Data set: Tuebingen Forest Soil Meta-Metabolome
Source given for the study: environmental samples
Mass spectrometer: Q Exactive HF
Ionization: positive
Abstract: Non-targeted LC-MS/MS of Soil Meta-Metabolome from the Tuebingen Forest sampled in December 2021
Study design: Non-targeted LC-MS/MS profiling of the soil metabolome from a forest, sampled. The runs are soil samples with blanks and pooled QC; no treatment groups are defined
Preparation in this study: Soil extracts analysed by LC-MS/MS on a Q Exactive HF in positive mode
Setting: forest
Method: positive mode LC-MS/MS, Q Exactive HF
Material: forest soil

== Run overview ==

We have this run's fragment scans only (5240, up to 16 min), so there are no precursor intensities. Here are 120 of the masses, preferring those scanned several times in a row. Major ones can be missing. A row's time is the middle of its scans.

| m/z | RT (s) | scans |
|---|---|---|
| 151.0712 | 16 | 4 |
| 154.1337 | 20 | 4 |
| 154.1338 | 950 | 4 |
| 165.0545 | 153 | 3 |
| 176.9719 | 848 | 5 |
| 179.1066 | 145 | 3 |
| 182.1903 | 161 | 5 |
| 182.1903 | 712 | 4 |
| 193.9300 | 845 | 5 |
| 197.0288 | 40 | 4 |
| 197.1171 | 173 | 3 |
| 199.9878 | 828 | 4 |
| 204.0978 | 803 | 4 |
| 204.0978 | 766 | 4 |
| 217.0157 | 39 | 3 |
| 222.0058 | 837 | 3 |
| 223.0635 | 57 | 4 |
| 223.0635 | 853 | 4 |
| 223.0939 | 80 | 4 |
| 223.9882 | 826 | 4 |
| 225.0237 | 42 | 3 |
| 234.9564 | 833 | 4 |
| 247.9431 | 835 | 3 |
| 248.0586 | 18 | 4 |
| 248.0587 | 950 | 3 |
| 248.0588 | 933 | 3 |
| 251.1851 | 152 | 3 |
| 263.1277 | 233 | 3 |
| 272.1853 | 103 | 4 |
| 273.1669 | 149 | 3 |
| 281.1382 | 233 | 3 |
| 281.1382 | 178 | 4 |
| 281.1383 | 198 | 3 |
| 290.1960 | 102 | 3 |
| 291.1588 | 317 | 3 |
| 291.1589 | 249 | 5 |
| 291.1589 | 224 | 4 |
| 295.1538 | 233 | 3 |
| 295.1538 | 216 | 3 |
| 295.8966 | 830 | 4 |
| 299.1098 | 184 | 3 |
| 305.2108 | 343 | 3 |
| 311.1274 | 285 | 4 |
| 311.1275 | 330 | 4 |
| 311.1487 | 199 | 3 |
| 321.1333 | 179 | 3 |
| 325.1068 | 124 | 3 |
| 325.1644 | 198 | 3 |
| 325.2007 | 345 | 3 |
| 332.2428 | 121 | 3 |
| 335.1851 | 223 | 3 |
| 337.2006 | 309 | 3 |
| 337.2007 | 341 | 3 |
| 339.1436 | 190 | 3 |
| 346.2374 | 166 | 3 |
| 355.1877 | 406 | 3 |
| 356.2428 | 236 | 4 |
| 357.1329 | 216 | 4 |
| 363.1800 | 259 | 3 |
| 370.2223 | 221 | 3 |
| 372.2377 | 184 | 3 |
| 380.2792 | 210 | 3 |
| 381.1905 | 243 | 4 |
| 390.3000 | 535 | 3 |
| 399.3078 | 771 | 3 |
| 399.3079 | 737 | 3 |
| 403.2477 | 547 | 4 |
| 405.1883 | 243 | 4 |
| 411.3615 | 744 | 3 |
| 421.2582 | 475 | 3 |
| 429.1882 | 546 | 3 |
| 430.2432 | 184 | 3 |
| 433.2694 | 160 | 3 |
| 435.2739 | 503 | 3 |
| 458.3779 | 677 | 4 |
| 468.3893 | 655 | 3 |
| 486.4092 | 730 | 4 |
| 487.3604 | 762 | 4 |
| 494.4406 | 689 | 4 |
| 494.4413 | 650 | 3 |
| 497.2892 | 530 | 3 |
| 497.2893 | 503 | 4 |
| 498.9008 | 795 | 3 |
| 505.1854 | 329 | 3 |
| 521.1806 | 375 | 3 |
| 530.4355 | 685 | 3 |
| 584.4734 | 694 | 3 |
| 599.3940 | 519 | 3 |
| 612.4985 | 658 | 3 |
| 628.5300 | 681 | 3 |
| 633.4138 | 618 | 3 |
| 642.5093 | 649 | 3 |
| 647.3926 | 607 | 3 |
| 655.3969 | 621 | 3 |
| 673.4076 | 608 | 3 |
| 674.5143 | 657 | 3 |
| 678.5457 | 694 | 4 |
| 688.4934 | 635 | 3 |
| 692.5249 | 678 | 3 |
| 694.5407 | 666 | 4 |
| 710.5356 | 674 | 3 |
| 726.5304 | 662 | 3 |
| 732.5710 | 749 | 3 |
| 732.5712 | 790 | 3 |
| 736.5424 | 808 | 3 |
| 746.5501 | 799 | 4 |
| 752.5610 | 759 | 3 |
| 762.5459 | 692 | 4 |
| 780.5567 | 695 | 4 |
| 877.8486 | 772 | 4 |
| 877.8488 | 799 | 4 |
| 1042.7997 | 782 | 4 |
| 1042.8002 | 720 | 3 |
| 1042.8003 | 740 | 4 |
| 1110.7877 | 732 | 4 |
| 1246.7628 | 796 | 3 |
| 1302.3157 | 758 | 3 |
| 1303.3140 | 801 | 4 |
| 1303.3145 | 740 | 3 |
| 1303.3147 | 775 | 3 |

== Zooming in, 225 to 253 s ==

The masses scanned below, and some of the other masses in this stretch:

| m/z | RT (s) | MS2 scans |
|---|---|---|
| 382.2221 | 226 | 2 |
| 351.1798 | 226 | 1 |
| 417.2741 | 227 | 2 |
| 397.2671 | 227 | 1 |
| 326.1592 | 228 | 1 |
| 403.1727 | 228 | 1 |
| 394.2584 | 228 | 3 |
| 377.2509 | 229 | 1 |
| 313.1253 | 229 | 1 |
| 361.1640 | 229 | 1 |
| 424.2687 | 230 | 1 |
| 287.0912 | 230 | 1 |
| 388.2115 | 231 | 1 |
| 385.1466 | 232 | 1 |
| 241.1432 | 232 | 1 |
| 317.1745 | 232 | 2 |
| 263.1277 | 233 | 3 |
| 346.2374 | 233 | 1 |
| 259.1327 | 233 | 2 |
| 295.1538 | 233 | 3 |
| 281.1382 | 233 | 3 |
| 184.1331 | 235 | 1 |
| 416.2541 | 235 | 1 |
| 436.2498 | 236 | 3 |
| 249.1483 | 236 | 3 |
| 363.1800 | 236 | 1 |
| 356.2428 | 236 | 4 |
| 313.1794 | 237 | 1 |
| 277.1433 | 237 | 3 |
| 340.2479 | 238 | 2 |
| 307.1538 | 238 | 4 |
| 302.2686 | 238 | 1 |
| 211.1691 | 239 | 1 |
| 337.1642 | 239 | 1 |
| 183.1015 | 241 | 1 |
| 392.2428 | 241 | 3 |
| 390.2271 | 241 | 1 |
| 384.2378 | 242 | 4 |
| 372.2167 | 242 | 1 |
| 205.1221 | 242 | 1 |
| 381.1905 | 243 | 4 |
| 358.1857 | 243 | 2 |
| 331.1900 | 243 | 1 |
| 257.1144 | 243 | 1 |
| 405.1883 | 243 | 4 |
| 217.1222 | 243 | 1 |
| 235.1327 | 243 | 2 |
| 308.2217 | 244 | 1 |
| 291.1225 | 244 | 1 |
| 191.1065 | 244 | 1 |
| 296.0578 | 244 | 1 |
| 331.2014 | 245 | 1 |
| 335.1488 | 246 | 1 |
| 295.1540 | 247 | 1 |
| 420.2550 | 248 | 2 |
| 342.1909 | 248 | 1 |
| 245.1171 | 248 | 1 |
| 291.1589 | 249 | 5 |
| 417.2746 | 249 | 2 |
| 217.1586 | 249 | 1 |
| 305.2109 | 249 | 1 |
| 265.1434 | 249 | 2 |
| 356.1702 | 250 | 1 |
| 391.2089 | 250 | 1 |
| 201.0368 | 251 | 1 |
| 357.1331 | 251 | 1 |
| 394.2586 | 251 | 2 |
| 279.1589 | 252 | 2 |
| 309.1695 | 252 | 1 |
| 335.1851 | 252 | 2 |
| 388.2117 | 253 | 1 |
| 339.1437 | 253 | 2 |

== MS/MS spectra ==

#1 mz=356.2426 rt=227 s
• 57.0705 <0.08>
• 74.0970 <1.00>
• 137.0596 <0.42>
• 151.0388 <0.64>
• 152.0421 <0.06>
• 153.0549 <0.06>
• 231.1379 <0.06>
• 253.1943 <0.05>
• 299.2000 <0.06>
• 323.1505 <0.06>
Tentative composition C19H34NO5+. This scan alone may not settle the call.
Peak formulas, by exact mass: 57.0705 C4H9+; 137.0596 C8H9O2+; 151.0388 C8H7O3+; 153.0549 C8H9O3+

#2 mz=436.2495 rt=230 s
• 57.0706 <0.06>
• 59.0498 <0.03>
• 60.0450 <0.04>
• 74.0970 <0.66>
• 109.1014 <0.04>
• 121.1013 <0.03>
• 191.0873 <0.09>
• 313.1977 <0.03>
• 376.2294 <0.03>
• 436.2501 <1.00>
Fragments with one fitting formula: 109.1014 C8H13+, 74.0970 C4H12N+.

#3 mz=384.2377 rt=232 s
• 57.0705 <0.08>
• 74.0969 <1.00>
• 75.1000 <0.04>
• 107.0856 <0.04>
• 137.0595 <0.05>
The ion is C20H34NO6+.
Peak formulas, by exact mass: 57.0705 C4H9+; 107.0856 C8H11+; 137.0595 C8H9O2+

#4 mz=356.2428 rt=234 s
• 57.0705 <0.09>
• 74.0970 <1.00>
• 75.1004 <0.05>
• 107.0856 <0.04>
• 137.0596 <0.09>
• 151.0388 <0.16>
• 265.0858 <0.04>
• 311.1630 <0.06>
The ion is C19H34NO5+.
Peak formulas, by exact mass: 57.0705 C4H9+; 107.0856 C8H11+; 137.0596 C8H9O2+; 151.0388 C8H7O3+

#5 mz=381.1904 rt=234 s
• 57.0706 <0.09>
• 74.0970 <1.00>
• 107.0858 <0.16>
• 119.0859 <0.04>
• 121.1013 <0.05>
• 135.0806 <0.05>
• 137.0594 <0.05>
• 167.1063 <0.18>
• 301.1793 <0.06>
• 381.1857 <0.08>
C20H29O7+; most likely C20H28O7 as [M+H]+. No structure assigned. Some main peaks are unassigned, so the spectrum may be mixed.

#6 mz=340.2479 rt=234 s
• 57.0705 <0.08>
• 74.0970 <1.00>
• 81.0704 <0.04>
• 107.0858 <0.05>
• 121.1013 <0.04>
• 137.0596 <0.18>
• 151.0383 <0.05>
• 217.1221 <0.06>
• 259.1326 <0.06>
The ion is C19H34NO4+.
Peak formulas, by exact mass: 57.0705 C4H9+; 81.0704 C6H9+; 107.0858 C8H11+; 137.0596 C8H9O2+; 151.0383 C8H7O3+

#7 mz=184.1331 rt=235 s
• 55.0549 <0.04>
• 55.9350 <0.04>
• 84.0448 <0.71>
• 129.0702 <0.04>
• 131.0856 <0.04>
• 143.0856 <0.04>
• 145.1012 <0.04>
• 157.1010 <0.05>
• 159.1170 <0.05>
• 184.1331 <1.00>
C10H18NO2+; most likely C10H17NO2 as [M+H]+. No structure assigned.
Peak formulas, by exact mass: 55.0549 C4H7+ (loss of C6H11NO2); 84.0448 C4H6NO+ (loss of C6H12O); 184.1331 C10H18NO2+ precursor

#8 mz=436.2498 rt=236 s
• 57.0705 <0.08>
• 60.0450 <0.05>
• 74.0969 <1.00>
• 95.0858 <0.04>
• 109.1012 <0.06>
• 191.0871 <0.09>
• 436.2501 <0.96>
Fragments with one fitting formula: 109.1012 C8H13+, 74.0969 C4H12N+.

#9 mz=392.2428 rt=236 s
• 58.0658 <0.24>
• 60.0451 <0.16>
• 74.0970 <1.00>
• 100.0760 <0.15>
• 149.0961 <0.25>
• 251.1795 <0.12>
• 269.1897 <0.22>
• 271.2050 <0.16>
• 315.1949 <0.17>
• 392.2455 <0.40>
The ion is C22H34NO5+.
Peak formulas, by exact mass: 58.0658 C3H8N+; 60.0451 C2H6NO+; 74.0970 C4H12N+; 100.0760 C5H10NO+; 251.1795 C19H23+; 269.1897 C19H25O+ (loss of C3H9NO4); 271.2050 C19H27O+ (loss of C3H7NO4); 315.1949 C20H27O3+ (loss of C2H7NO2); 392.2455 C22H34NO5+ precursor

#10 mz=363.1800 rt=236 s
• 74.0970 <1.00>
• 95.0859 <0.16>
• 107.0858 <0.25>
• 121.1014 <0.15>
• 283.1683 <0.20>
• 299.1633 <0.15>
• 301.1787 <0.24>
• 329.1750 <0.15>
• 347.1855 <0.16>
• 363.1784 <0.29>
The ion is C20H27O6+.

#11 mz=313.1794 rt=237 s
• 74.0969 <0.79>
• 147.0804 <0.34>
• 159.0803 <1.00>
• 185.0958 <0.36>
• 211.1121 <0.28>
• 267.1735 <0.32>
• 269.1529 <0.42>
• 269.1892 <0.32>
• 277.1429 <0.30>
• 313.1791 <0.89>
The ion is C20H25O3+.
Peak formulas, by exact mass: 159.0803 C11H11O+ (loss of C9H14O2); 185.0958 C13H13O+ (loss of C7H12O2); 211.1121 C15H15O+ (loss of C5H10O2); 269.1529 C18H21O2+ (loss of C2H4O); 313.1791 C20H25O3+ precursor

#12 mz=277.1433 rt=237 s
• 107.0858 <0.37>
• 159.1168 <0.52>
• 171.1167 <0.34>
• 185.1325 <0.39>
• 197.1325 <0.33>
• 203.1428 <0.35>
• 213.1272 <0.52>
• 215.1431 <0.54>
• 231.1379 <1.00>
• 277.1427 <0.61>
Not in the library, but it fragments like parthenolide (C=C1C(=O)OC2C1CCC(C)=CCCC1(C)OC21) offset by +27.9949 = +CO. Ion C16H21O4+, neutral C16H20O4. Treat the relationship as a lead only.
Peak formulas, by exact mass: 107.0858 C8H11+ (loss of C8H10O4); 185.1325 C14H17+ (loss of C2H4O4); 203.1428 C14H19O+ (loss of C2H2O3); 213.1272 C15H17O+ (loss of CH2O2 + H2O); 215.1431 C15H19O+ (loss of CH2O3); 231.1379 C15H19O2+ (loss of CH2O2); 277.1427 C16H21O4+ precursor

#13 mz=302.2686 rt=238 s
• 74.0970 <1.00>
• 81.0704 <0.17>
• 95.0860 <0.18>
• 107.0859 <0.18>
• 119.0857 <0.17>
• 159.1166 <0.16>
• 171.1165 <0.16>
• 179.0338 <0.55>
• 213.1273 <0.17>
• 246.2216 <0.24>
The ion is C17H36NO3+.

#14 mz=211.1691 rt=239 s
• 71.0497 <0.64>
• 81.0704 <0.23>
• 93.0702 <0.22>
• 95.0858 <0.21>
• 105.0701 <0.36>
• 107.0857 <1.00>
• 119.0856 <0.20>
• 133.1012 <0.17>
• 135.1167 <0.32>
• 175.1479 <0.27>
C13H23O2+; most likely C13H22O2 as [M+H]+. No structure assigned.
Candidates for C13H22O2 [M+H]+, with the chance of each: CC(=O)CCC=C(C)CCC(=O)C(C)C (in silico) 0.09; C=C1CCC(O)C(C)(C)C1CCC(C)=O 0.07; 4-(4-hydroxy-2,6,6-trimethylcyclohexen-1-yl)butan-2-one, CC(=O)CCC1=C(C)CC(O)CC1(C)C 0.04; none of these 0.80
Peak formulas, by exact mass: 71.0497 C4H7O+ (loss of C9H16O); 81.0704 C6H9+ (loss of C7H14O2); 93.0702 C7H9+ (loss of C6H14O2); 95.0858 C7H11+ (loss of C6H12O2); 105.0701 C8H9+; 107.0857 C8H11+ (loss of C5H12O2); 175.1479 C13H19+ (loss of 2 H2O)

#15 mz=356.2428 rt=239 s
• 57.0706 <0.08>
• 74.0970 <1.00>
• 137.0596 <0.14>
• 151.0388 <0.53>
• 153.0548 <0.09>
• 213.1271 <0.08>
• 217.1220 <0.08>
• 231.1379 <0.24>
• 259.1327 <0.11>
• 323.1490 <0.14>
The ion is C19H34NO5+. This scan alone may not settle the call.
Peak formulas, by exact mass: 57.0706 C4H9+; 137.0596 C8H9O2+; 151.0388 C8H7O3+; 153.0548 C8H9O3+

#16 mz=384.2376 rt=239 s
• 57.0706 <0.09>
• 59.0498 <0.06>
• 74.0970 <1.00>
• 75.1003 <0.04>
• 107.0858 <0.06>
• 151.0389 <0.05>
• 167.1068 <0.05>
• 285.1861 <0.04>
The ion is C20H34NO6+.
Peak formulas, by exact mass: 57.0706 C4H9+; 59.0498 C3H7O+; 107.0858 C8H11+; 151.0389 C8H7O3+; 167.1068 C10H15O2+; 285.1861 C19H25O2+

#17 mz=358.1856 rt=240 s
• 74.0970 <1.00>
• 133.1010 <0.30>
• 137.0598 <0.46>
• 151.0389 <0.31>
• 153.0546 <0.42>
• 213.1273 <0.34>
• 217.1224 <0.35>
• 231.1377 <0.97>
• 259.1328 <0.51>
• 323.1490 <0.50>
The ion is C17H28NO7+.
Peak formulas, by exact mass: 137.0598 C8H9O2+; 151.0389 C8H7O3+; 153.0546 C8H9O3+; 213.1273 C15H17O+; 217.1224 C14H17O2+; 231.1377 C15H19O2+; 259.1328 C16H19O3+; 323.1490 C17H23O6+ (loss of H2O + NH3)

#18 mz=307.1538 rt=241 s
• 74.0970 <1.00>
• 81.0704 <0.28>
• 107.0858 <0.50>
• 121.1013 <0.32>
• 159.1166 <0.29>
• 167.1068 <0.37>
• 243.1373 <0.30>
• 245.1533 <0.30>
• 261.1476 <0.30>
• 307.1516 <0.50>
Neutral losses: CH2O2 + H2O to 243.1373. Fragments with one fitting formula: 167.1068 C10H15O2+, 107.0858 C8H11+, 81.0704 C6H9+, 74.0970 C4H12N+.

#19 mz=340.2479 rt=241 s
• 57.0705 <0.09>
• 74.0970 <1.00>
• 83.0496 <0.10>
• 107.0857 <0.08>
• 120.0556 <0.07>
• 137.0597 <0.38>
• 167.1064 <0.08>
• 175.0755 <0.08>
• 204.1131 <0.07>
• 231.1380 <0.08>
Tentative composition C19H34NO4+.
Peak formulas, by exact mass: 57.0705 C4H9+; 74.0970 C4H12N+; 83.0496 C5H7O+; 107.0857 C8H11+; 137.0597 C8H9O2+; 167.1064 C10H15O2+ (loss of C9H19NO2); 175.0755 C11H11O2+

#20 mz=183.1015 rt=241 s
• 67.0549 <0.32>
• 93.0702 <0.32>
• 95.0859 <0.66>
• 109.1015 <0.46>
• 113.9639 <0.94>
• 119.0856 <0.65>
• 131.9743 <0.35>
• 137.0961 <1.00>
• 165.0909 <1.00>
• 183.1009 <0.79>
C10H15O3+; most likely C10H14O3 as [M+H]+. No structure assigned.
Peak formulas, by exact mass: 67.0549 C5H7+ (loss of C5H8O3); 93.0702 C7H9+ (loss of C3H6O3); 95.0859 C7H11+ (loss of C3H4O3); 109.1015 C8H13+ (loss of C2H2O3); 119.0856 C9H11+ (loss of CH2O2 + H2O); 137.0961 C9H13O+ (loss of CH2O2); 165.0909 C10H13O2+ (loss of H2O); 183.1009 C10H15O3+ precursor

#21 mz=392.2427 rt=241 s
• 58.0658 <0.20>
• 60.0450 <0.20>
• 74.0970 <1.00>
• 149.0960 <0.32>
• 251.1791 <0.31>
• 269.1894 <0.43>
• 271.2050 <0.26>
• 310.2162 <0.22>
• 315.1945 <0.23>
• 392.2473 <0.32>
The ion is C22H34NO5+.
Peak formulas, by exact mass: 58.0658 C3H8N+; 60.0450 C2H6NO+; 74.0970 C4H12N+; 251.1791 C19H23+; 269.1894 C19H25O+ (loss of C3H9NO4); 271.2050 C19H27O+ (loss of C3H7NO4); 310.2162 C21H28NO+; 392.2473 C22H34NO5+ precursor

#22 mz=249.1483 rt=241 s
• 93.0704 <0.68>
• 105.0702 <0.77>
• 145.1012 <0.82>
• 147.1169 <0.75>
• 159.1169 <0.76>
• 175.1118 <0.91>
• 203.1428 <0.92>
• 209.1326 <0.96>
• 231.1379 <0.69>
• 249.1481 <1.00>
C15H21O3+; most likely C15H20O3 as [M+H]+. No structure assigned.
Candidates, with the chance of each: Dihydroartemisinin, CC1CCC2C(C)C(O)OC3OC4(C)CCC1C32OO4 as [M+H-2H2O]+ 0.16; C=C1CCC2C(C)C(=O)OC2C2C(=C)C(O)CC12 as [M+H]+ 0.03; none of these 0.81
Peak formulas, by exact mass: 93.0704 C7H9+ (loss of C8H12O3); 105.0702 C8H9+ (loss of C7H12O3); 175.1118 C12H15O+ (loss of C3H6O2); 203.1428 C14H19O+ (loss of CH2O2); 231.1379 C15H19O2+ (loss of H2O); 249.1481 C15H21O3+ precursor

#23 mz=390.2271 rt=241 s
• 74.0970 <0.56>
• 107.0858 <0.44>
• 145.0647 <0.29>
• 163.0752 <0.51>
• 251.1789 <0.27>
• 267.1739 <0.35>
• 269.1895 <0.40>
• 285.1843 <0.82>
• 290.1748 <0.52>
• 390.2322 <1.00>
Formula candidates: C22H32NO5+, score 0.90. If C22H32NO5+: fragment formulas: 290.1748 C17H24NO3+, 285.1843 C19H25O2+, 269.1895 C19H25O+, 267.1739 C19H23O+, 251.1789 C19H23+, 163.0752 C10H11O2+, 145.0647 C10H9O+, 107.0858 C8H11+, 74.0970 C4H12N+.

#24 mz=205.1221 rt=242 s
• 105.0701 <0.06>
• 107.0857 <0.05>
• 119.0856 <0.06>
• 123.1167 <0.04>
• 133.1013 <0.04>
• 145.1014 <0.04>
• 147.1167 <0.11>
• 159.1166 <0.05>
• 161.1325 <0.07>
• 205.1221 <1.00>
The ion is C13H17O2+.
Peak formulas, by exact mass: 105.0701 C8H9+ (loss of C5H8O2); 107.0857 C8H11+ (loss of C5H6O2); 119.0856 C9H11+ (loss of C4H6O2); 123.1167 C9H15+ (loss of C4H2O2); 161.1325 C12H17+ (loss of CO2); 205.1221 C13H17O2+ precursor

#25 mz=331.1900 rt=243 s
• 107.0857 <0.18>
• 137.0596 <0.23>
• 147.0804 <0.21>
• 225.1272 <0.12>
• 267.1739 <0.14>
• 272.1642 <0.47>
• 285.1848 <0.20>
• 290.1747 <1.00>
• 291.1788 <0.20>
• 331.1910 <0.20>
The ion is C20H27O4+.
Peak formulas, by exact mass: 107.0857 C8H11+; 137.0596 C8H9O2+ (loss of C12H18O2); 225.1272 C16H17O+ (loss of C4H10O3); 267.1739 C19H23O+ (loss of CH2O2 + H2O); 285.1848 C19H25O2+ (loss of CH2O2); 331.1910 C20H27O4+ precursor

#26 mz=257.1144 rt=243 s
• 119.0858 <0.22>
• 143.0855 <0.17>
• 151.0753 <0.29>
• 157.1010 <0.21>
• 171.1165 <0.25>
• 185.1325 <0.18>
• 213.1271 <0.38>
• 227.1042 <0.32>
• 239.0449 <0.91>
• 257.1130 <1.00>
Neutral losses: CH2O to 227.1042. Fragments with one fitting formula: 143.0855 C11H11+, 119.0858 C9H11+.

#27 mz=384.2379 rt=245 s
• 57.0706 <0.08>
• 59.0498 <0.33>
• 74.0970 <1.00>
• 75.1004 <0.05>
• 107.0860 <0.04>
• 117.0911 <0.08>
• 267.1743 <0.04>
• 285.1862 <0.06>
The ion is C20H34NO6+.
Peak formulas, by exact mass: 57.0706 C4H9+; 59.0498 C3H7O+; 107.0860 C8H11+; 117.0911 C6H13O2+; 267.1743 C19H23O+; 285.1862 C19H25O2+

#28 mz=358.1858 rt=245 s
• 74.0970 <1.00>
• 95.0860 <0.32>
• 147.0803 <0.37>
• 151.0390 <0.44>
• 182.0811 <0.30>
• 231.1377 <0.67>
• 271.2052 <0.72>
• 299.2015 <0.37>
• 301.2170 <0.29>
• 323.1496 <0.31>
The ion is C17H28NO7+.
Peak formulas, by exact mass: 95.0860 C7H11+; 151.0390 C8H7O3+; 182.0811 C9H12NO3+ (loss of C8H16O4); 231.1377 C15H19O2+; 323.1496 C17H23O6+ (loss of H2O + NH3)

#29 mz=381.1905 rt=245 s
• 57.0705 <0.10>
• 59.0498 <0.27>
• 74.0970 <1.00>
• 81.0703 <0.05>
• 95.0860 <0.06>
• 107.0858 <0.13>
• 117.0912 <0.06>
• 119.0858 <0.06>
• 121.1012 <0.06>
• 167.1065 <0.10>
C20H29O7+; most likely C20H28O7 as [M+H]+. No structure assigned. Some main peaks are unassigned, so the spectrum may be mixed.

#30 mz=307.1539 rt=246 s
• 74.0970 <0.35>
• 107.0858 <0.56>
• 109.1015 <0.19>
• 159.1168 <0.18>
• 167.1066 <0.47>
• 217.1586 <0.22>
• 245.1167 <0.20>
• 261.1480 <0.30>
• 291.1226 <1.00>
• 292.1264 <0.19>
C17H23O5+; most likely C17H22O5 as [M+H]+. No structure assigned.
Candidates for C17H22O5 [M+H]+, with the chance of each: Tenulin, CC1CC2OC(=O)C3(C)C2C(OC3(C)O)C2(C)C(=O)C=CC12 0.22; CC1CCC23C4C(=O)OC2(C1)OC1OC(=O)C4C1(C)C3(C)C 0.06; CC(C)(C)C1C2OC(=O)C1C1(C)CC3OC34C(=O)OC2C14C 0.05; none of these 0.67
Peak formulas, by exact mass: 107.0858 C8H11+; 109.1015 C8H13+ (loss of C9H10O5); 167.1066 C10H15O2+ (loss of C7H8O3); 217.1586 C15H21O+ (loss of C2H2O4); 245.1167 C15H17O3+ (loss of C2H6O2); 261.1480 C16H21O3+ (loss of CH2O2); 291.1226 C16H19O5+ (loss of CH4)

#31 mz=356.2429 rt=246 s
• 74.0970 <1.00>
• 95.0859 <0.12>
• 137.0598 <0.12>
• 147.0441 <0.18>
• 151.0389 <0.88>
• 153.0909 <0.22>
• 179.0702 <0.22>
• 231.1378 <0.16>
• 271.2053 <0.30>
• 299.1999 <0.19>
The ion is C19H34NO5+. This scan alone may not settle the call.
Peak formulas, by exact mass: 95.0859 C7H11+; 137.0598 C8H9O2+; 147.0441 C9H7O2+; 151.0389 C8H7O3+; 153.0909 C9H13O2+; 179.0702 C10H11O3+

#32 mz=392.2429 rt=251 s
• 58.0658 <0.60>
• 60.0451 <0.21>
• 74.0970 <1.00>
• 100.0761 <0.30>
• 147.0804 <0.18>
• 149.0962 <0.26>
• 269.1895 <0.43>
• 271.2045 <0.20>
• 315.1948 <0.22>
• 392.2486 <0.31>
The ion is C22H34NO5+.
Peak formulas, by exact mass: 58.0658 C3H8N+; 60.0451 C2H6NO+; 74.0970 C4H12N+; 100.0761 C5H10NO+; 269.1895 C19H25O+ (loss of C3H9NO4)

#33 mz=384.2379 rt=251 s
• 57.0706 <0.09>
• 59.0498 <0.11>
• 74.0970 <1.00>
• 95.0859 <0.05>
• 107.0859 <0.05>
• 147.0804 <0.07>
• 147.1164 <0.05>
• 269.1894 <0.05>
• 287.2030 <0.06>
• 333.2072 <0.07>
The ion is C20H34NO6+.
Peak formulas, by exact mass: 57.0706 C4H9+; 59.0498 C3H7O+; 95.0859 C7H11+; 107.0859 C8H11+; 269.1894 C19H25O+

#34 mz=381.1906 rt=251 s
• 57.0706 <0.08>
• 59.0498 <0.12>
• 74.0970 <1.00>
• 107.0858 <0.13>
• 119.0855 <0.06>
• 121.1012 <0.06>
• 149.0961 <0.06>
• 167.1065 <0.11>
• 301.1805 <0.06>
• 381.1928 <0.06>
C20H29O7+; most likely C20H28O7 as [M+H]+. No structure assigned. Some main peaks are unassigned, so the spectrum may be mixed.

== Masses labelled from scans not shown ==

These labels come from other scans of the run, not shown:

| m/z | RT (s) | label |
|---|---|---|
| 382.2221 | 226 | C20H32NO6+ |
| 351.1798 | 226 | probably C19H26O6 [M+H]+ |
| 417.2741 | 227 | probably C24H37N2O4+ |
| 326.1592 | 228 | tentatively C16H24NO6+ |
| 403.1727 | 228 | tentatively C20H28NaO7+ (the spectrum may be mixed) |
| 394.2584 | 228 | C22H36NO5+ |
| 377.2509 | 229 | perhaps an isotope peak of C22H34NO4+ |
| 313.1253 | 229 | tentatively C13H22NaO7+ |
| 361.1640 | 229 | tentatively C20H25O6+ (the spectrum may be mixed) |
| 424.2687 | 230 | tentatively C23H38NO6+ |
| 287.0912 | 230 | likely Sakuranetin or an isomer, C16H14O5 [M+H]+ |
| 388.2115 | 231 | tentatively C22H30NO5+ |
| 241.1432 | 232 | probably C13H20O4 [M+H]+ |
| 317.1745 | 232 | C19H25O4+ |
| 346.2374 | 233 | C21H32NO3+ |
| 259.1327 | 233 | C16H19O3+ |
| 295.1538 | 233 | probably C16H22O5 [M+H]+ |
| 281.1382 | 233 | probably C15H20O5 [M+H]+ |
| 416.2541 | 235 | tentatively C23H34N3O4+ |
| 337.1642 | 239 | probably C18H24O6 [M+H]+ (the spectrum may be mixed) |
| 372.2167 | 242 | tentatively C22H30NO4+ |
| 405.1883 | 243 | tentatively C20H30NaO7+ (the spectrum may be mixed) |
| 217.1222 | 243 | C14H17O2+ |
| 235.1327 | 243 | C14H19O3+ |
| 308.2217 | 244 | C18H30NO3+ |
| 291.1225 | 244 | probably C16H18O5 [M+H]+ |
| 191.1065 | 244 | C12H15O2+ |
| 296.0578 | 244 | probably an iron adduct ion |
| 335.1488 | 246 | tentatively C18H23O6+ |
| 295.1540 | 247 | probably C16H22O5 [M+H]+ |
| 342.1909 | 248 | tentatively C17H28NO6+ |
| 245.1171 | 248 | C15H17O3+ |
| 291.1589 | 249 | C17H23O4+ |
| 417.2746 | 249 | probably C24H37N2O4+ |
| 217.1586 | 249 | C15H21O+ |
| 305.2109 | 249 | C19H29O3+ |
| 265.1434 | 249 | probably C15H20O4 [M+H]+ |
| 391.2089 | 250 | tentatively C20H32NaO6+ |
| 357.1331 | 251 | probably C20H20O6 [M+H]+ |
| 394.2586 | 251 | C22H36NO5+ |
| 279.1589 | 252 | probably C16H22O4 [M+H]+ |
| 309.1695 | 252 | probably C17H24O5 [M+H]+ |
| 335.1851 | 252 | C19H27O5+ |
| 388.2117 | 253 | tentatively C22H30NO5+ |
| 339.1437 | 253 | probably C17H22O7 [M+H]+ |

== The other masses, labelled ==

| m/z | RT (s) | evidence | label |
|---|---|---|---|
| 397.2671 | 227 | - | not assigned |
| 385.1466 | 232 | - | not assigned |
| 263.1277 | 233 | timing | probably [M+H-H2O]+ of the molecule that gives 281.1382 (C15H20O5) |
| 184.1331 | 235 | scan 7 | probably C10H17NO2 [M+H]+ |
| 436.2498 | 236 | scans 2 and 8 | not assigned |
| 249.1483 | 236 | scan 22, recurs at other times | probably C15H20O3 [M+H]+ (perhaps background, or a peak's tail) |
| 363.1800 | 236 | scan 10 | probably C20H27O6+ |
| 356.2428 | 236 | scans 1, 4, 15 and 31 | tentatively C19H34NO5+ |
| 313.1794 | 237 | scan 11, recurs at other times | C20H25O3+ (perhaps background, or a peak's tail) |
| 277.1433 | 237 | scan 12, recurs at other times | C16H21O4+ (perhaps background, or a peak's tail) |
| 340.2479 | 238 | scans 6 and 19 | C19H34NO4+ |
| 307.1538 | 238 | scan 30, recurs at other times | probably C17H22O5 [M+H]+ (perhaps background, or a peak's tail) |
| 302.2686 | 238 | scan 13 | probably C17H36NO3+ |
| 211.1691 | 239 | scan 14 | probably C13H22O2 [M+H]+ |
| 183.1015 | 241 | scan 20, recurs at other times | probably C10H14O3 [M+H]+ (perhaps background, or a peak's tail) |
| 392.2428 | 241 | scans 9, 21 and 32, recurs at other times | C22H34NO5+ (perhaps background, or a peak's tail) |
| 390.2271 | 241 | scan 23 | not assigned |
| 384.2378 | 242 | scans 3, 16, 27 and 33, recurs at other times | C20H34NO6+ (perhaps background, or a peak's tail) |
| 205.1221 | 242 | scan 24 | C13H17O2+ |
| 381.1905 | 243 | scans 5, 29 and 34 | probably C20H28O7 [M+H]+ (the spectrum may be mixed) |
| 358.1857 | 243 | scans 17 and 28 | C17H28NO7+ |
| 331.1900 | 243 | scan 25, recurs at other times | C20H27O4+ (perhaps background, or a peak's tail) |
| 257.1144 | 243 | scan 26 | not assigned |
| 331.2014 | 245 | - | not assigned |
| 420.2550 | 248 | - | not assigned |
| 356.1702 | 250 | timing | probably [M+NH4]+ of the molecule that gives 339.1437 (C17H22O7) |
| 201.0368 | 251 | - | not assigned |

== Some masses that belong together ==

- At 233 s, 2 masses probably come from one molecule, C15H20O5: 281.1382 [M+H]+ and 263.1277 [M+H-H2O]+.
- At 253 s, 2 masses probably come from one molecule, C17H22O7: 339.1437 [M+H]+ and 356.1702 [M+NH4]+.